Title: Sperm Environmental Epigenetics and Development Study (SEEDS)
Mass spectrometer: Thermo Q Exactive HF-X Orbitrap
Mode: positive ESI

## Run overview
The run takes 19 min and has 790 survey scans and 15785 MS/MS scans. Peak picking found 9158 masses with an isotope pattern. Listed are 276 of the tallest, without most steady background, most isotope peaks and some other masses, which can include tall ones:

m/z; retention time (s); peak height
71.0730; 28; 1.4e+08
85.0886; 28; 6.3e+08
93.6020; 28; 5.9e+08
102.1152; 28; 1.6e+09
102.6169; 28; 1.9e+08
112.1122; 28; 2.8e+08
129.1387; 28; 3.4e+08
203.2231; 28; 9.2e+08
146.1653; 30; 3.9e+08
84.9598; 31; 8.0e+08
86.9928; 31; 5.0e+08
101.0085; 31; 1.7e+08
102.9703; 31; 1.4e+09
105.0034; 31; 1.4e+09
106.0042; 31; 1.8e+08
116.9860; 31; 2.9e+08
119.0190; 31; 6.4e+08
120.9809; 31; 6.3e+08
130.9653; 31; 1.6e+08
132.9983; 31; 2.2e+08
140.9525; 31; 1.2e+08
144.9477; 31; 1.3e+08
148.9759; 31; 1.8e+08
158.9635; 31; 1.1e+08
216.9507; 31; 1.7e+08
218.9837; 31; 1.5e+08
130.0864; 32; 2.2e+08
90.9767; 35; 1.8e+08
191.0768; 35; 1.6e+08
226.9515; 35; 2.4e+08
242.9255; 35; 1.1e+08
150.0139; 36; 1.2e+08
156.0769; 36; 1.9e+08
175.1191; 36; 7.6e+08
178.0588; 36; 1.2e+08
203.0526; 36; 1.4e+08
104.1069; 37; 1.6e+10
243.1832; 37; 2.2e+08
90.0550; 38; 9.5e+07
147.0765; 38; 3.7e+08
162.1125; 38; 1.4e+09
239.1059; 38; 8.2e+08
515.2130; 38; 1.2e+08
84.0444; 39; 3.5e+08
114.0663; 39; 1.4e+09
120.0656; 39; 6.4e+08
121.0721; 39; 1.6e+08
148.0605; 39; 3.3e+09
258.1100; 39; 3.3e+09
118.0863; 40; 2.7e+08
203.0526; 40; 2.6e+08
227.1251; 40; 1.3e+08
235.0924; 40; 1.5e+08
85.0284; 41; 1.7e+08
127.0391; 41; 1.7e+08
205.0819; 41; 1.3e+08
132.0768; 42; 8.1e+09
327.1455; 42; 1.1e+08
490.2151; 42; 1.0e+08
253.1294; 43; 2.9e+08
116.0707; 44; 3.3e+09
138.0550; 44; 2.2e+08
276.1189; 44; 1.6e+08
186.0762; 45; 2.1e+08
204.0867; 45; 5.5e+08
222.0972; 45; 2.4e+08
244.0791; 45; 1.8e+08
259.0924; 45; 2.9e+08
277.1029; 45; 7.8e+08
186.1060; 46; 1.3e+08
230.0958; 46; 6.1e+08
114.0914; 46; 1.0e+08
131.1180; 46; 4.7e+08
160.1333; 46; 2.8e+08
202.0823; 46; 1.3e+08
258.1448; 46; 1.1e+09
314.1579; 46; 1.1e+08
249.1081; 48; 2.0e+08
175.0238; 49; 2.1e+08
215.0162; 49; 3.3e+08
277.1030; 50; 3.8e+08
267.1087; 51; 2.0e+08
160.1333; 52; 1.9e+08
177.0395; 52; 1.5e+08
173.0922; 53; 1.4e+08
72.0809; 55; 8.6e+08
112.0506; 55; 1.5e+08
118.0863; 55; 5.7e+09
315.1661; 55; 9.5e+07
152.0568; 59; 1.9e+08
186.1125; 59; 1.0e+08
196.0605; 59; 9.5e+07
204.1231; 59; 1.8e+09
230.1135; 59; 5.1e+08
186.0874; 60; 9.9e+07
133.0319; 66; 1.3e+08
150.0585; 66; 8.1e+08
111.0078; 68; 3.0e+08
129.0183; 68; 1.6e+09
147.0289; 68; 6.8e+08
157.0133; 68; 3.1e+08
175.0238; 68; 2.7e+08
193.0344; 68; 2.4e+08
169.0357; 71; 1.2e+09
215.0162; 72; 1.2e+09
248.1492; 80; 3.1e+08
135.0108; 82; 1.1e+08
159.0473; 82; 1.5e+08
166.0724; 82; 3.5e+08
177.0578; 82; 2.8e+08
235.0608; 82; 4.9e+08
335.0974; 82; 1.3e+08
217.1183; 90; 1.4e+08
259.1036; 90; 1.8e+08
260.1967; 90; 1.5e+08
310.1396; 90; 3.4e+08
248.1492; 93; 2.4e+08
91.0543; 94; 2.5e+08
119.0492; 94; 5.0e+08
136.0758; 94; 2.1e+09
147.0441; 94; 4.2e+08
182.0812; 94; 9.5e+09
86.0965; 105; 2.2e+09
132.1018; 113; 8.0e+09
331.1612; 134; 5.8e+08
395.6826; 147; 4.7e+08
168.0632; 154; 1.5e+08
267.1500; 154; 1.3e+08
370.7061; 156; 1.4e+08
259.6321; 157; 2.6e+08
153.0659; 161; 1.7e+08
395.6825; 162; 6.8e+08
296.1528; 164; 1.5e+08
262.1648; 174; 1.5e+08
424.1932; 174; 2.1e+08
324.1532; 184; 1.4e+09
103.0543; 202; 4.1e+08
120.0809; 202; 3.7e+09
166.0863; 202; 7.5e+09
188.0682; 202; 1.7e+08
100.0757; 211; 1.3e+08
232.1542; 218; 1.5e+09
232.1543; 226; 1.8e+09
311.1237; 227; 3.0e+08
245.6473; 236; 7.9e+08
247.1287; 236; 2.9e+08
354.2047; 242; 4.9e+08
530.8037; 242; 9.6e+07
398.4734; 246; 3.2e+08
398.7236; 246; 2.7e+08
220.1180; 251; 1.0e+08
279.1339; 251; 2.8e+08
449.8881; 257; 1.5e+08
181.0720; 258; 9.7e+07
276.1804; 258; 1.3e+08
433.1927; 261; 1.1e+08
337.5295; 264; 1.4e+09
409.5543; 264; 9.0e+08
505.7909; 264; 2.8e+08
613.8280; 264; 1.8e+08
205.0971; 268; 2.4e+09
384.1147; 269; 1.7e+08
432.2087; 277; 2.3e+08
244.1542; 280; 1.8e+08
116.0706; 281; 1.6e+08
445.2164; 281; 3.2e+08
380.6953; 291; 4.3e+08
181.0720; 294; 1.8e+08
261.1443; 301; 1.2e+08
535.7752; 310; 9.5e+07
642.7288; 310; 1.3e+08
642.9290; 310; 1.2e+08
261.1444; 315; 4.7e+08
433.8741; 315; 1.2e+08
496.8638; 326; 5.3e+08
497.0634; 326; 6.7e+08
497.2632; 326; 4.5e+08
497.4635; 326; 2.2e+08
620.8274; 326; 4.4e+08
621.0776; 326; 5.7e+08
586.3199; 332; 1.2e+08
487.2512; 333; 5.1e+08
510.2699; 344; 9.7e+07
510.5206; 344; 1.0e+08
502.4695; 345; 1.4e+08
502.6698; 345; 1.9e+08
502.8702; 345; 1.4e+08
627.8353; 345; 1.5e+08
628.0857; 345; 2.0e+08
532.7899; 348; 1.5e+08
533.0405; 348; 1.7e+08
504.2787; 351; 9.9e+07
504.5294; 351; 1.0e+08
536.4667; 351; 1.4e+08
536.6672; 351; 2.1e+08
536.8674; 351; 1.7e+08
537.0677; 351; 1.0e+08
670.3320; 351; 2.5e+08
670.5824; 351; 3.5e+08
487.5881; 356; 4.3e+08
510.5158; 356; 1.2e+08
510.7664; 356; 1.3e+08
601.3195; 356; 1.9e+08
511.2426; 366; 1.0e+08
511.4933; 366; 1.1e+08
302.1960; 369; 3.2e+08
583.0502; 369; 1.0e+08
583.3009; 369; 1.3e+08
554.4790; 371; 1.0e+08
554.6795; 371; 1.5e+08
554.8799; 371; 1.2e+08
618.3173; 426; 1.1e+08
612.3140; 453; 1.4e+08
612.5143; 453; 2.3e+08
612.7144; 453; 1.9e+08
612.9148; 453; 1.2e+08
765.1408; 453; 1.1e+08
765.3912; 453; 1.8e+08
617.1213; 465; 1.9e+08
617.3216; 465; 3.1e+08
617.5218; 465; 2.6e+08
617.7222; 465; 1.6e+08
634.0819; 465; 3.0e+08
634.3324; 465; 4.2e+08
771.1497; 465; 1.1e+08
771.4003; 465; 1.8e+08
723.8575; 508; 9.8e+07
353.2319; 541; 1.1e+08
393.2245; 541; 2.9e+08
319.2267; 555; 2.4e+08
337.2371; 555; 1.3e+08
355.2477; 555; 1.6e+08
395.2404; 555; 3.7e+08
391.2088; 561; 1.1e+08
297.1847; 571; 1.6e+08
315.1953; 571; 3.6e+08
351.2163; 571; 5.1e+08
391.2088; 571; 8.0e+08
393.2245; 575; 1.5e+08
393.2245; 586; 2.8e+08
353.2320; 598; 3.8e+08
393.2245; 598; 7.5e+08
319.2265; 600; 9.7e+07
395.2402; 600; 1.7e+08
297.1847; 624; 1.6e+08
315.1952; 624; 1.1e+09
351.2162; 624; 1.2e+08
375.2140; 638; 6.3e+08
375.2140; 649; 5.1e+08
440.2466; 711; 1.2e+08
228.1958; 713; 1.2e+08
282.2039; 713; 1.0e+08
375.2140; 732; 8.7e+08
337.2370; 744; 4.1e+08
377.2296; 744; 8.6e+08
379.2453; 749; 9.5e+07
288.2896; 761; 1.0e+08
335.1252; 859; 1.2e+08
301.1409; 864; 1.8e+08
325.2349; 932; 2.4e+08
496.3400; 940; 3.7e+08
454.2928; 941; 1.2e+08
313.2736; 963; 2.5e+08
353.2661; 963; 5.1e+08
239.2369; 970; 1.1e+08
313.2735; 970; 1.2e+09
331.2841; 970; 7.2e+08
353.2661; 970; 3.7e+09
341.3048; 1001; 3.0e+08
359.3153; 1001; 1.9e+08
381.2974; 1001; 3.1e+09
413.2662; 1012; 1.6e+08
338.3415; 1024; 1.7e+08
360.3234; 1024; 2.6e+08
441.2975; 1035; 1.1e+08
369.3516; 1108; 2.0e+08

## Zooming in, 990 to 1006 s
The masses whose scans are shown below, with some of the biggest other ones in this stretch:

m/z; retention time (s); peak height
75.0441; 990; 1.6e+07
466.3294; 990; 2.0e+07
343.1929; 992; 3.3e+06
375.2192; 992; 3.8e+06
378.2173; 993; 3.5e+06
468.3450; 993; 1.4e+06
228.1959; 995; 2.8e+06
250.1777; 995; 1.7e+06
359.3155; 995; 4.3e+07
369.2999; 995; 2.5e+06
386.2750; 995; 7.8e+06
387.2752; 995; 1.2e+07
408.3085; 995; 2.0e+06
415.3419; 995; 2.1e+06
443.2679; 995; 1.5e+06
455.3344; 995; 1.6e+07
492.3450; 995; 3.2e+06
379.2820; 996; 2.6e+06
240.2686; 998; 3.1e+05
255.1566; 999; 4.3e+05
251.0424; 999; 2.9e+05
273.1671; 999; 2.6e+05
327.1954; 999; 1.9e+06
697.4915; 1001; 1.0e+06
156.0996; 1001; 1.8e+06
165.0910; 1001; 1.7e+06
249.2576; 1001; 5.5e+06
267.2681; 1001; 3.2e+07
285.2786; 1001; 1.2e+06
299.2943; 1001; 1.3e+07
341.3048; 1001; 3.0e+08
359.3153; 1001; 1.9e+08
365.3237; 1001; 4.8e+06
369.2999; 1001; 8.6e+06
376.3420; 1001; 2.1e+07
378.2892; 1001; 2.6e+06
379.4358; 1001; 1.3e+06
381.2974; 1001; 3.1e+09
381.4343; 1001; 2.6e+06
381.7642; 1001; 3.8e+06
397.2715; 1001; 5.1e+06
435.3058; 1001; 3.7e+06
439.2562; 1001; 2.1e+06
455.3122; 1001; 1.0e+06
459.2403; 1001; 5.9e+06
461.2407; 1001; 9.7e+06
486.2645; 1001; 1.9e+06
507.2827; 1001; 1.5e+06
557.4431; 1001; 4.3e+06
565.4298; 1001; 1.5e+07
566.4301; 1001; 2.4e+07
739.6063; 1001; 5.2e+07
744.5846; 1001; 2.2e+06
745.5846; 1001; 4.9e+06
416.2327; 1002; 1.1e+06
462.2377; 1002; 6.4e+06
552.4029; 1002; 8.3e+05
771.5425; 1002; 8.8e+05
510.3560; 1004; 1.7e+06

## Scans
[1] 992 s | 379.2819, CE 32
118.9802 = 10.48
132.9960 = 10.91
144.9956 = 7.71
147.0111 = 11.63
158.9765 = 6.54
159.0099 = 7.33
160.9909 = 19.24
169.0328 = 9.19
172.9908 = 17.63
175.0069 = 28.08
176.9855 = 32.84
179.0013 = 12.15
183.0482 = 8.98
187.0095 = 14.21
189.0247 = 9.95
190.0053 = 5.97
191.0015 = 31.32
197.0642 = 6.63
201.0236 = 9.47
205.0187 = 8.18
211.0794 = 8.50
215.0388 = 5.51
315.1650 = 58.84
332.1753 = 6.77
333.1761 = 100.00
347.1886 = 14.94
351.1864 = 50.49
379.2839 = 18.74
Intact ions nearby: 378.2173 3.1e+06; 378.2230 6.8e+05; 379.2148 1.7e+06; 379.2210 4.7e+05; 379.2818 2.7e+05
Composition C21H40NaO4+; not identified further. Another ion of the same compound would help confirm this. Some main peaks are unassigned, so the spectrum may be mixed. The spectrum may be mixed.

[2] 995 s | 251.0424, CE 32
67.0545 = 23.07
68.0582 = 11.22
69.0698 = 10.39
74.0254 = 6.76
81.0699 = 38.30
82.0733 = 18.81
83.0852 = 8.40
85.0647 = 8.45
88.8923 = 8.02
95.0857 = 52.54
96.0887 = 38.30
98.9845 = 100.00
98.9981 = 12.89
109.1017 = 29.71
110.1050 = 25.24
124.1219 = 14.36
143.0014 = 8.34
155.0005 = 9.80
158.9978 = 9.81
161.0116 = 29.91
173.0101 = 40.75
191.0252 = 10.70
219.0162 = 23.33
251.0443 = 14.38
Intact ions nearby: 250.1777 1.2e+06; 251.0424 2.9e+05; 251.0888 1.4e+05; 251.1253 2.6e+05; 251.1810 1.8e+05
Fragments with one fitting formula: 85.0647 C5H9O+, 69.0698 C5H9+, 67.0545 C5H7+. The spectrum may be mixed.

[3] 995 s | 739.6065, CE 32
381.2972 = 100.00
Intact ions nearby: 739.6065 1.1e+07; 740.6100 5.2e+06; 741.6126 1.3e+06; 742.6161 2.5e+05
Composition C42H84NaO8+; not identified further. This scan alone may not settle the call. Estimated probability 0.94.
Annotated peaks: m/z 381.2972 C21H42NaO4+

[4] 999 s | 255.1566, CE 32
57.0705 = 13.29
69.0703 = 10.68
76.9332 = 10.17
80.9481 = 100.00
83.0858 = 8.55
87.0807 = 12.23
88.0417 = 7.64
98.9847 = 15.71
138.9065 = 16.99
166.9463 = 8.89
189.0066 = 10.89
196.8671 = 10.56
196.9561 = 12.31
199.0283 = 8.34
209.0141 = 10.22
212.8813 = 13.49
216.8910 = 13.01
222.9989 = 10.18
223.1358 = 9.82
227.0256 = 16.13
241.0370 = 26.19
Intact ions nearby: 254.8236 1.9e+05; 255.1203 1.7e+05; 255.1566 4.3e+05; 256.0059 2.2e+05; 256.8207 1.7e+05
Fragments with one fitting formula: 87.0807 C5H11O+, 83.0858 C6H11+, 69.0703 C5H9+, 57.0705 C4H9+. The spectrum may be mixed.

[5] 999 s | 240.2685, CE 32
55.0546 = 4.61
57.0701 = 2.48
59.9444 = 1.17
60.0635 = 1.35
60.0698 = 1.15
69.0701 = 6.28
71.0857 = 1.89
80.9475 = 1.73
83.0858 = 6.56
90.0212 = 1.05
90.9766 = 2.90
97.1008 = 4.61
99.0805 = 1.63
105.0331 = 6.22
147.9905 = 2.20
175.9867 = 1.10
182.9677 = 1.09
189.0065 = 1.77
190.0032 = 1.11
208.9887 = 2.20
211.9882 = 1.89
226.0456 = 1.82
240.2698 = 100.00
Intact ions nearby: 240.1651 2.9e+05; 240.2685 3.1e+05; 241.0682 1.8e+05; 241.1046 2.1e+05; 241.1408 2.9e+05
Tentative composition C16H34N+. This spectrum alone may not be enough to confirm it. The spectrum may be mixed.

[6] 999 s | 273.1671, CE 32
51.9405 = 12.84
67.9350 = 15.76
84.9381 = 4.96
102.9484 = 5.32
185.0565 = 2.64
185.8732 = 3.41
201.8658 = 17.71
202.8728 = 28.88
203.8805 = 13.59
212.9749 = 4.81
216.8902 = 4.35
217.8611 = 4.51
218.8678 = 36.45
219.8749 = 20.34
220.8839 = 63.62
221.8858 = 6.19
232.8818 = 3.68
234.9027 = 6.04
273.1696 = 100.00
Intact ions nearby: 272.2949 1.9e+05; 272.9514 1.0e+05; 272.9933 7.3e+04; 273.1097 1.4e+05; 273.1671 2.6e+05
Likely inorganic or metal-containing ion. Estimated probability 0.80. The spectrum may be mixed.

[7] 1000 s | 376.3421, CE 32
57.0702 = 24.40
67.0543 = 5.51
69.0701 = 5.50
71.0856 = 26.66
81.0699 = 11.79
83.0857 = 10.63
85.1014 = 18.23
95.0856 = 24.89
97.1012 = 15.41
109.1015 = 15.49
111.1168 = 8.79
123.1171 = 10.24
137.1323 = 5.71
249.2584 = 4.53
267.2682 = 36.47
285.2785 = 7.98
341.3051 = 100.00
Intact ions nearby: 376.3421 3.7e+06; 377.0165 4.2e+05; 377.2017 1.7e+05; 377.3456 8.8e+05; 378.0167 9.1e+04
Tentative: MG 18:0 (C21H42O4, [M+NH4]+). Compound class: monoacylglycerol.
Annotated peaks: m/z 71.0856 C5H11+; m/z 81.0699 C6H9+; m/z 83.0857 C6H11+; m/z 85.1014 C6H13+; m/z 95.0856 C7H11+; m/z 97.1012 C7H13+; m/z 109.1015 C8H13+; m/z 111.1168 C8H15+; m/z 123.1171 C9H15+; m/z 137.1323 C10H17+; m/z 249.2584 C18H33+; m/z 267.2682 C18H35O+; m/z 285.2785 C18H37O2+; m/z 341.3051 C21H41O3+

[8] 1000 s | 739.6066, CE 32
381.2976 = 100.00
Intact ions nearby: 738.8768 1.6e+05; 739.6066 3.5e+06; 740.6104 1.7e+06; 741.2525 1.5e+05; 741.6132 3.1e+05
Appears at about the same time as scan 7, and together they fit one molecule, C21H42O4, as [M+NH4]+ there and [2M+Na]+ here. So this ion is probably C42H84NaO8+.
Annotated peaks: m/z 381.2976 C21H42NaO4+

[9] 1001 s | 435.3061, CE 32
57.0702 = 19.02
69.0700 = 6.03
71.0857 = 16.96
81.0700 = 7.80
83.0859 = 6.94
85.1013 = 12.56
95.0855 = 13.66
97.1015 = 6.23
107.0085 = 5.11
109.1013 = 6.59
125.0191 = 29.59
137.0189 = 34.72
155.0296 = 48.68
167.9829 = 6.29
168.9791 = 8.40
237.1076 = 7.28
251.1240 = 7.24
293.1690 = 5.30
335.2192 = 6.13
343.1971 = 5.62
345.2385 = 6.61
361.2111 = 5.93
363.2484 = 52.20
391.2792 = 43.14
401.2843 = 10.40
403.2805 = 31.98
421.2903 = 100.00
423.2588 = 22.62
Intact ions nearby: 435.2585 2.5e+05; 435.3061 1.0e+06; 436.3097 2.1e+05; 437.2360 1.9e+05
Neutral losses: CH4O to 403.2805. Fragments with one fitting formula: 109.1013 C8H13+, 97.1015 C7H13+, 95.0855 C7H11+, 85.1013 C6H13+, 83.0859 C6H11+, 81.0700 C6H9+, 71.0857 C5H11+, 69.0700 C5H9+, 57.0702 C4H9+.

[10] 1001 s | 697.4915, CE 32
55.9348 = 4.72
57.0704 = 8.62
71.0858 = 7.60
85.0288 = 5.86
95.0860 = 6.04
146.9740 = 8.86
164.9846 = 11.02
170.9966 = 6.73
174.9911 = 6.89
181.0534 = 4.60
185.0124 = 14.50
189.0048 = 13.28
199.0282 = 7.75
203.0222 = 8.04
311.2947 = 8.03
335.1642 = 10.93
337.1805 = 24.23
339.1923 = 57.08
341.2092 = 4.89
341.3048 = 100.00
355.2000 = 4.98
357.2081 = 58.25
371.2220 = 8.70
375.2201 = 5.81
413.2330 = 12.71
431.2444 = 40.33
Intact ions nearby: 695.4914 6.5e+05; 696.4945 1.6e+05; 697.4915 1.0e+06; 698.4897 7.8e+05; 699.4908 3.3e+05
Fragments with one fitting formula: 95.0860 C7H11+, 85.0288 C4H5O2+, 71.0858 C5H11+, 57.0704 C4H9+.

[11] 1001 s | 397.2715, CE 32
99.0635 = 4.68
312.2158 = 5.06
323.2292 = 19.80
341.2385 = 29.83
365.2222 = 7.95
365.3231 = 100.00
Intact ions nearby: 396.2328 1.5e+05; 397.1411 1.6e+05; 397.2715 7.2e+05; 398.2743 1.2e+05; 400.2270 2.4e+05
Elutes with scan 7, and together they fit one molecule, C21H42O4, as [M+NH4]+ there and [M+K]+ here. That would make the ion C21H42KO4+.

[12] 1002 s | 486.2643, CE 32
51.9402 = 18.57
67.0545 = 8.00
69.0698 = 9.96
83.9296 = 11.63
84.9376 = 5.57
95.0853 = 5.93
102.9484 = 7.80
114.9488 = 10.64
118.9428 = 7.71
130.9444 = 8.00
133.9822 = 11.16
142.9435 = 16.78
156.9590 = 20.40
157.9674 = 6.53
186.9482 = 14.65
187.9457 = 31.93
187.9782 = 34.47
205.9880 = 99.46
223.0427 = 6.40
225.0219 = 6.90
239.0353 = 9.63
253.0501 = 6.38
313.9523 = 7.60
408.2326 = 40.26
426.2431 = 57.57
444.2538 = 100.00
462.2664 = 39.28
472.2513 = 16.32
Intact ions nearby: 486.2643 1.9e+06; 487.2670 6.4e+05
Neutral losses: C2H2O to 444.2538, C2H4O2 to 426.2431. Fragments with one fitting formula: 95.0853 C7H11+, 69.0698 C5H9+, 67.0545 C5H7+.

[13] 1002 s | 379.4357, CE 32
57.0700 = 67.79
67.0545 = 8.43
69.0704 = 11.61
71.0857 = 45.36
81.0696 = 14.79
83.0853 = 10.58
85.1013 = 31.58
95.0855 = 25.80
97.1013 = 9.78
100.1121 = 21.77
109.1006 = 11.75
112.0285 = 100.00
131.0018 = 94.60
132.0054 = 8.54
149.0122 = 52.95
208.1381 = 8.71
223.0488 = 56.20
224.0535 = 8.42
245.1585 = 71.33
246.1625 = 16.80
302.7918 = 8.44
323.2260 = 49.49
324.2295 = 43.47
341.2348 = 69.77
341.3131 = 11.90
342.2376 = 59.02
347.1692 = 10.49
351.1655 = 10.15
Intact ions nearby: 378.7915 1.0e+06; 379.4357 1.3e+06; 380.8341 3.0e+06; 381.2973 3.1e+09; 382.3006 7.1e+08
Fragments with one fitting formula: 100.1121 C6H14N+, 97.1013 C7H13+, 95.0855 C7H11+, 85.1013 C6H13+, 83.0853 C6H11+, 81.0696 C6H9+, 71.0857 C5H11+, 69.0704 C5H9+, 67.0545 C5H7+, 57.0700 C4H9+. The spectrum may be mixed.

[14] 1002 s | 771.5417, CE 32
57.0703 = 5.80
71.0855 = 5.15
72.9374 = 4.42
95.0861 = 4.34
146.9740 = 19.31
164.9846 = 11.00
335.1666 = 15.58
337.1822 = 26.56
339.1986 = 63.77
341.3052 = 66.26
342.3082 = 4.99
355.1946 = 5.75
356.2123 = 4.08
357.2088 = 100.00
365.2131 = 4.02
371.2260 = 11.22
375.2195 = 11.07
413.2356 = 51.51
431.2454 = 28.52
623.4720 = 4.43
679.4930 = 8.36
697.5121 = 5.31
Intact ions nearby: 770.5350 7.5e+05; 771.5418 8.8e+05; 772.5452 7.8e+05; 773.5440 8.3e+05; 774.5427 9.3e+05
Fragments with one fitting formula: 71.0855 C5H11+, 57.0703 C4H9+.

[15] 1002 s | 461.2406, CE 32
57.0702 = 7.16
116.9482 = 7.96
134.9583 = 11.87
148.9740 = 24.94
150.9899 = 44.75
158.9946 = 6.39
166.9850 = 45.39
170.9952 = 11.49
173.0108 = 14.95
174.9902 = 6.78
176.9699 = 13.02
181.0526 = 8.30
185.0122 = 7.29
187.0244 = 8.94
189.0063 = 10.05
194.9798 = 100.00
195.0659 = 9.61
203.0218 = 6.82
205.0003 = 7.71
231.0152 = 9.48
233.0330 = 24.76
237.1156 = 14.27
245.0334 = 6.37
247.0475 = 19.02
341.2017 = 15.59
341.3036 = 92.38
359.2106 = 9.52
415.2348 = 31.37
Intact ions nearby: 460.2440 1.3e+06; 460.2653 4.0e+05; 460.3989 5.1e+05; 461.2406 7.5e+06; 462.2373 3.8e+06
Neutral losses: CH2O2 to 415.2348. Fragments with one fitting formula: 57.0702 C4H9+.

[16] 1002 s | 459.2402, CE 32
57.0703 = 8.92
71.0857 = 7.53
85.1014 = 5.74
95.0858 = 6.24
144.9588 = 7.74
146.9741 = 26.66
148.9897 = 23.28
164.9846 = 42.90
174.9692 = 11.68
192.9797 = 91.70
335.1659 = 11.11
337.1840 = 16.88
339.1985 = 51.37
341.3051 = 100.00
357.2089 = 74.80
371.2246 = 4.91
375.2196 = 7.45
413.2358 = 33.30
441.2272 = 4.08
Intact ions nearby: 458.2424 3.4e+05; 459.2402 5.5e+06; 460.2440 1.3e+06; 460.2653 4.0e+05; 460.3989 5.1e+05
Neutral losses: CH2O2 to 413.2358. Fragments with one fitting formula: 95.0858 C7H11+, 85.1014 C6H13+, 71.0857 C5H11+, 57.0703 C4H9+. Candidate ion formulas, none certain: C21H42NaO5P2+ 0.08.

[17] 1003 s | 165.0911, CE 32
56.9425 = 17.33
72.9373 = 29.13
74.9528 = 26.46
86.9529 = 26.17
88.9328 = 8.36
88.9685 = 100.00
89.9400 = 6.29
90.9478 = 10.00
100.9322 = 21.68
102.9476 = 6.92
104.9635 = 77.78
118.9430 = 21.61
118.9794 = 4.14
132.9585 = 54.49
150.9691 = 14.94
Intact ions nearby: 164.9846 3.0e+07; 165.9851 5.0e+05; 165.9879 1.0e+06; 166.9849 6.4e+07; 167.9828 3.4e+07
Likely inorganic or metal-containing ion. Estimated probability 0.80. The spectrum may be mixed.

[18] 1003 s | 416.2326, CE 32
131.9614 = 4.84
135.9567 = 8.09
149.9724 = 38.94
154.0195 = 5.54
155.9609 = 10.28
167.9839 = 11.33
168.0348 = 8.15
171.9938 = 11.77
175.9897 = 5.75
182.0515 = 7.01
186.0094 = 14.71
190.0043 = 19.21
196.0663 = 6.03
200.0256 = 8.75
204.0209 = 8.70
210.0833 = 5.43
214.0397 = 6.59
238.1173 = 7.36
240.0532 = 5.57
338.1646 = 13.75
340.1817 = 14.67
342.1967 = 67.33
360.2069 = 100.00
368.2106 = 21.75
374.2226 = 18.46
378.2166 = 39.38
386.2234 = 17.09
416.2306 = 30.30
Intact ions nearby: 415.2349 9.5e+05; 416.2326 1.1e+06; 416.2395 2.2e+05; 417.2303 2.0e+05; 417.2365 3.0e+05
Neutral losses: CH2O to 386.2234, C2H2O to 374.2226.

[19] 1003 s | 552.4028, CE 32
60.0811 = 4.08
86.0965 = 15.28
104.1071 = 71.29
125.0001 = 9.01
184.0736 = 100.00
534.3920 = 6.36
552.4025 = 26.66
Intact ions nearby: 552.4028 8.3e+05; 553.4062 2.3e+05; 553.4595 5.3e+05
LPC 20:0, C28H58NO7P, [M+H]+; lysophosphatidylcholine by its class-specific fragments. Branching and the place of the chain on the backbone are not determined.
Annotated peaks: m/z 60.0811 C3H10N+; m/z 86.0965 C5H12N+; m/z 104.1071 C5H14NO+; m/z 125.0001 C2H6O4P+; m/z 184.0736 C5H15NO4P+; m/z 534.3920 C28H57NO6P+; m/z 552.4025 precursor

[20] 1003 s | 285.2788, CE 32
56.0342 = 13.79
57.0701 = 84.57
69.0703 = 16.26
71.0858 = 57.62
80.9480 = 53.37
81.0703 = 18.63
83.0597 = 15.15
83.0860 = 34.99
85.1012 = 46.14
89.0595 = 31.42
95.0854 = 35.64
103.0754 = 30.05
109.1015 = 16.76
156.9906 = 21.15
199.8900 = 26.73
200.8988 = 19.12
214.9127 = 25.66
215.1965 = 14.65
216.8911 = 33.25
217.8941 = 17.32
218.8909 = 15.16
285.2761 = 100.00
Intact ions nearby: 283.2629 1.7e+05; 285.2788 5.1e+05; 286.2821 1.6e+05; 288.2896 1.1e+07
Fragments with one fitting formula: 103.0754 C5H11O2+, 89.0595 C4H9O2+, 85.1012 C6H13+, 83.0860 C6H11+, 81.0703 C6H9+, 71.0858 C5H11+, 69.0703 C5H9+, 57.0701 C4H9+.

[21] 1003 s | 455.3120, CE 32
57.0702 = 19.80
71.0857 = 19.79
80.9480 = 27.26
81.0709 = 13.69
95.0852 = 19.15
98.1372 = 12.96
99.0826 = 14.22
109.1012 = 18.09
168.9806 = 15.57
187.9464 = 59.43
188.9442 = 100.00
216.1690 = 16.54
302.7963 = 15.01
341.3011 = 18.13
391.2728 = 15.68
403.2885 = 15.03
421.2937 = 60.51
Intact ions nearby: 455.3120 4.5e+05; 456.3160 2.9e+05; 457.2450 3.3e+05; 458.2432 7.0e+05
Fragments with one fitting formula: 109.1012 C8H13+, 95.0852 C7H11+, 71.0857 C5H11+, 57.0702 C4H9+.

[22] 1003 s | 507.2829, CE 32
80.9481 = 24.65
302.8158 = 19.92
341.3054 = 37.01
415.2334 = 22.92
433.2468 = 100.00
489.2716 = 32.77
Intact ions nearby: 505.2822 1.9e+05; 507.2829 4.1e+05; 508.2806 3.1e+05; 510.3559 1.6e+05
Neutral losses: H2O to 489.2716. Candidate ion formulas, none certain: C28H40N2NaO5+ 0.42.

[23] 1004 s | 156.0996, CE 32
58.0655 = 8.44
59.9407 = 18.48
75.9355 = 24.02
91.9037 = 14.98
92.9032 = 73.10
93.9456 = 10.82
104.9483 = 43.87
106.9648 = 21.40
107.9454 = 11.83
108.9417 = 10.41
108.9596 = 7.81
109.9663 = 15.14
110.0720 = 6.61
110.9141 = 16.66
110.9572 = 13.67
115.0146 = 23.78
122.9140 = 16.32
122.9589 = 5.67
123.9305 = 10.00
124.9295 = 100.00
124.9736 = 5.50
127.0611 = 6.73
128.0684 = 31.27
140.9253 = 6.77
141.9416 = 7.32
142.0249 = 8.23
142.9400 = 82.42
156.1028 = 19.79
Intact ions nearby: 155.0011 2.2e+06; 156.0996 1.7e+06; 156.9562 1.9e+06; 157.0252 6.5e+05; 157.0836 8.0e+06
Neutral losses: C2H4 to 128.0684. Fragments with one fitting formula: 58.0655 C3H8N+.

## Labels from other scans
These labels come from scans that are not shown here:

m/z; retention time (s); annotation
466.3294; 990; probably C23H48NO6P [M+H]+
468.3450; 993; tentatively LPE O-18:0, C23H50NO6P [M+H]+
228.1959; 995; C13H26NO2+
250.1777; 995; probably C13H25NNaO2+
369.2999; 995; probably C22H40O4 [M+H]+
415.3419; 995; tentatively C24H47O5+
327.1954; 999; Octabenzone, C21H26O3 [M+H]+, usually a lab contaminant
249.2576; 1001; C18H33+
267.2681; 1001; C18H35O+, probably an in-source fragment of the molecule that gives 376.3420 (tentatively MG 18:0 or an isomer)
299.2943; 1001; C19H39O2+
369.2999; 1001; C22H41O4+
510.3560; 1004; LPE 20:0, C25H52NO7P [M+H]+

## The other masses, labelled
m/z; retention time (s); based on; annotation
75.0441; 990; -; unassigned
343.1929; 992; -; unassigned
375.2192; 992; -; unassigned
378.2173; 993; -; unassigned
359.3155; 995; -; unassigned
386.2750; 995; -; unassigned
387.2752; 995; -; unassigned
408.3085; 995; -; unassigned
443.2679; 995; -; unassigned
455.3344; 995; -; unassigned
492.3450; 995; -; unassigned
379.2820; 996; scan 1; probably C21H40NaO4+ (the spectrum may be mixed)
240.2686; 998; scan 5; tentatively C16H34N+ (the spectrum may be mixed)
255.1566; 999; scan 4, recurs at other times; unassigned (perhaps background, or a peak's tail)
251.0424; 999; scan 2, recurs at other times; unassigned (perhaps background, or a peak's tail)
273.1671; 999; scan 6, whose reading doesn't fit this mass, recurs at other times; unassigned (perhaps background, or a peak's tail)
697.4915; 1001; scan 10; unassigned
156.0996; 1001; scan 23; unassigned
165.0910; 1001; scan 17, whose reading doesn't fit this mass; unassigned
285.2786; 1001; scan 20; unassigned
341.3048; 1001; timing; probably [M+H-H2O]+ of the molecule that gives 376.3420 (tentatively MG 18:0 or an isomer)
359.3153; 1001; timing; probably [M+H]+ of the molecule that gives 376.3420 (tentatively MG 18:0 or an isomer)
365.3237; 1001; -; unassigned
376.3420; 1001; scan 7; tentatively MG 18:0 or an isomer, C21H42O4 [M+NH4]+
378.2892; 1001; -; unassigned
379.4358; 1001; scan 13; unassigned
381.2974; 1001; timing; probably [M+Na]+ of the molecule that gives 376.3420 (tentatively MG 18:0 or an isomer)
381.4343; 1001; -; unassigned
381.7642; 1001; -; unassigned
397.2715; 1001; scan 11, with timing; probably [M+K]+ of the molecule that gives 376.3420 (tentatively MG 18:0 or an isomer)
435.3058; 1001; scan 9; unassigned
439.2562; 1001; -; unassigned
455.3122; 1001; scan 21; unassigned
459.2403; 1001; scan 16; unassigned
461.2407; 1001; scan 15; unassigned
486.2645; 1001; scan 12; unassigned
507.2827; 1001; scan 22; unassigned
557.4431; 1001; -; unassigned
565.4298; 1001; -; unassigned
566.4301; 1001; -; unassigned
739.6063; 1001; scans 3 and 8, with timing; probably [2M+Na]+ of the molecule that gives 376.3420 (tentatively MG 18:0 or an isomer)
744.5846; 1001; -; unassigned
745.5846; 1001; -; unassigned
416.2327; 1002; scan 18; unassigned
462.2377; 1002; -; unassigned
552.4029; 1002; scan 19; LPC 20:0, C28H58NO7P [M+H]+
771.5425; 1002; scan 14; unassigned

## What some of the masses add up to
- At 1001 s, 7 masses probably come from one molecule, tentatively MG 18:0 or an isomer (C21H42O4): 376.3420 [M+NH4]+, 359.3153 [M+H]+, 381.2974 [M+Na]+, 397.2715 [M+K]+, 341.3048 [M+H-H2O]+, 739.6063 [2M+Na]+ and 267.2681 fragment.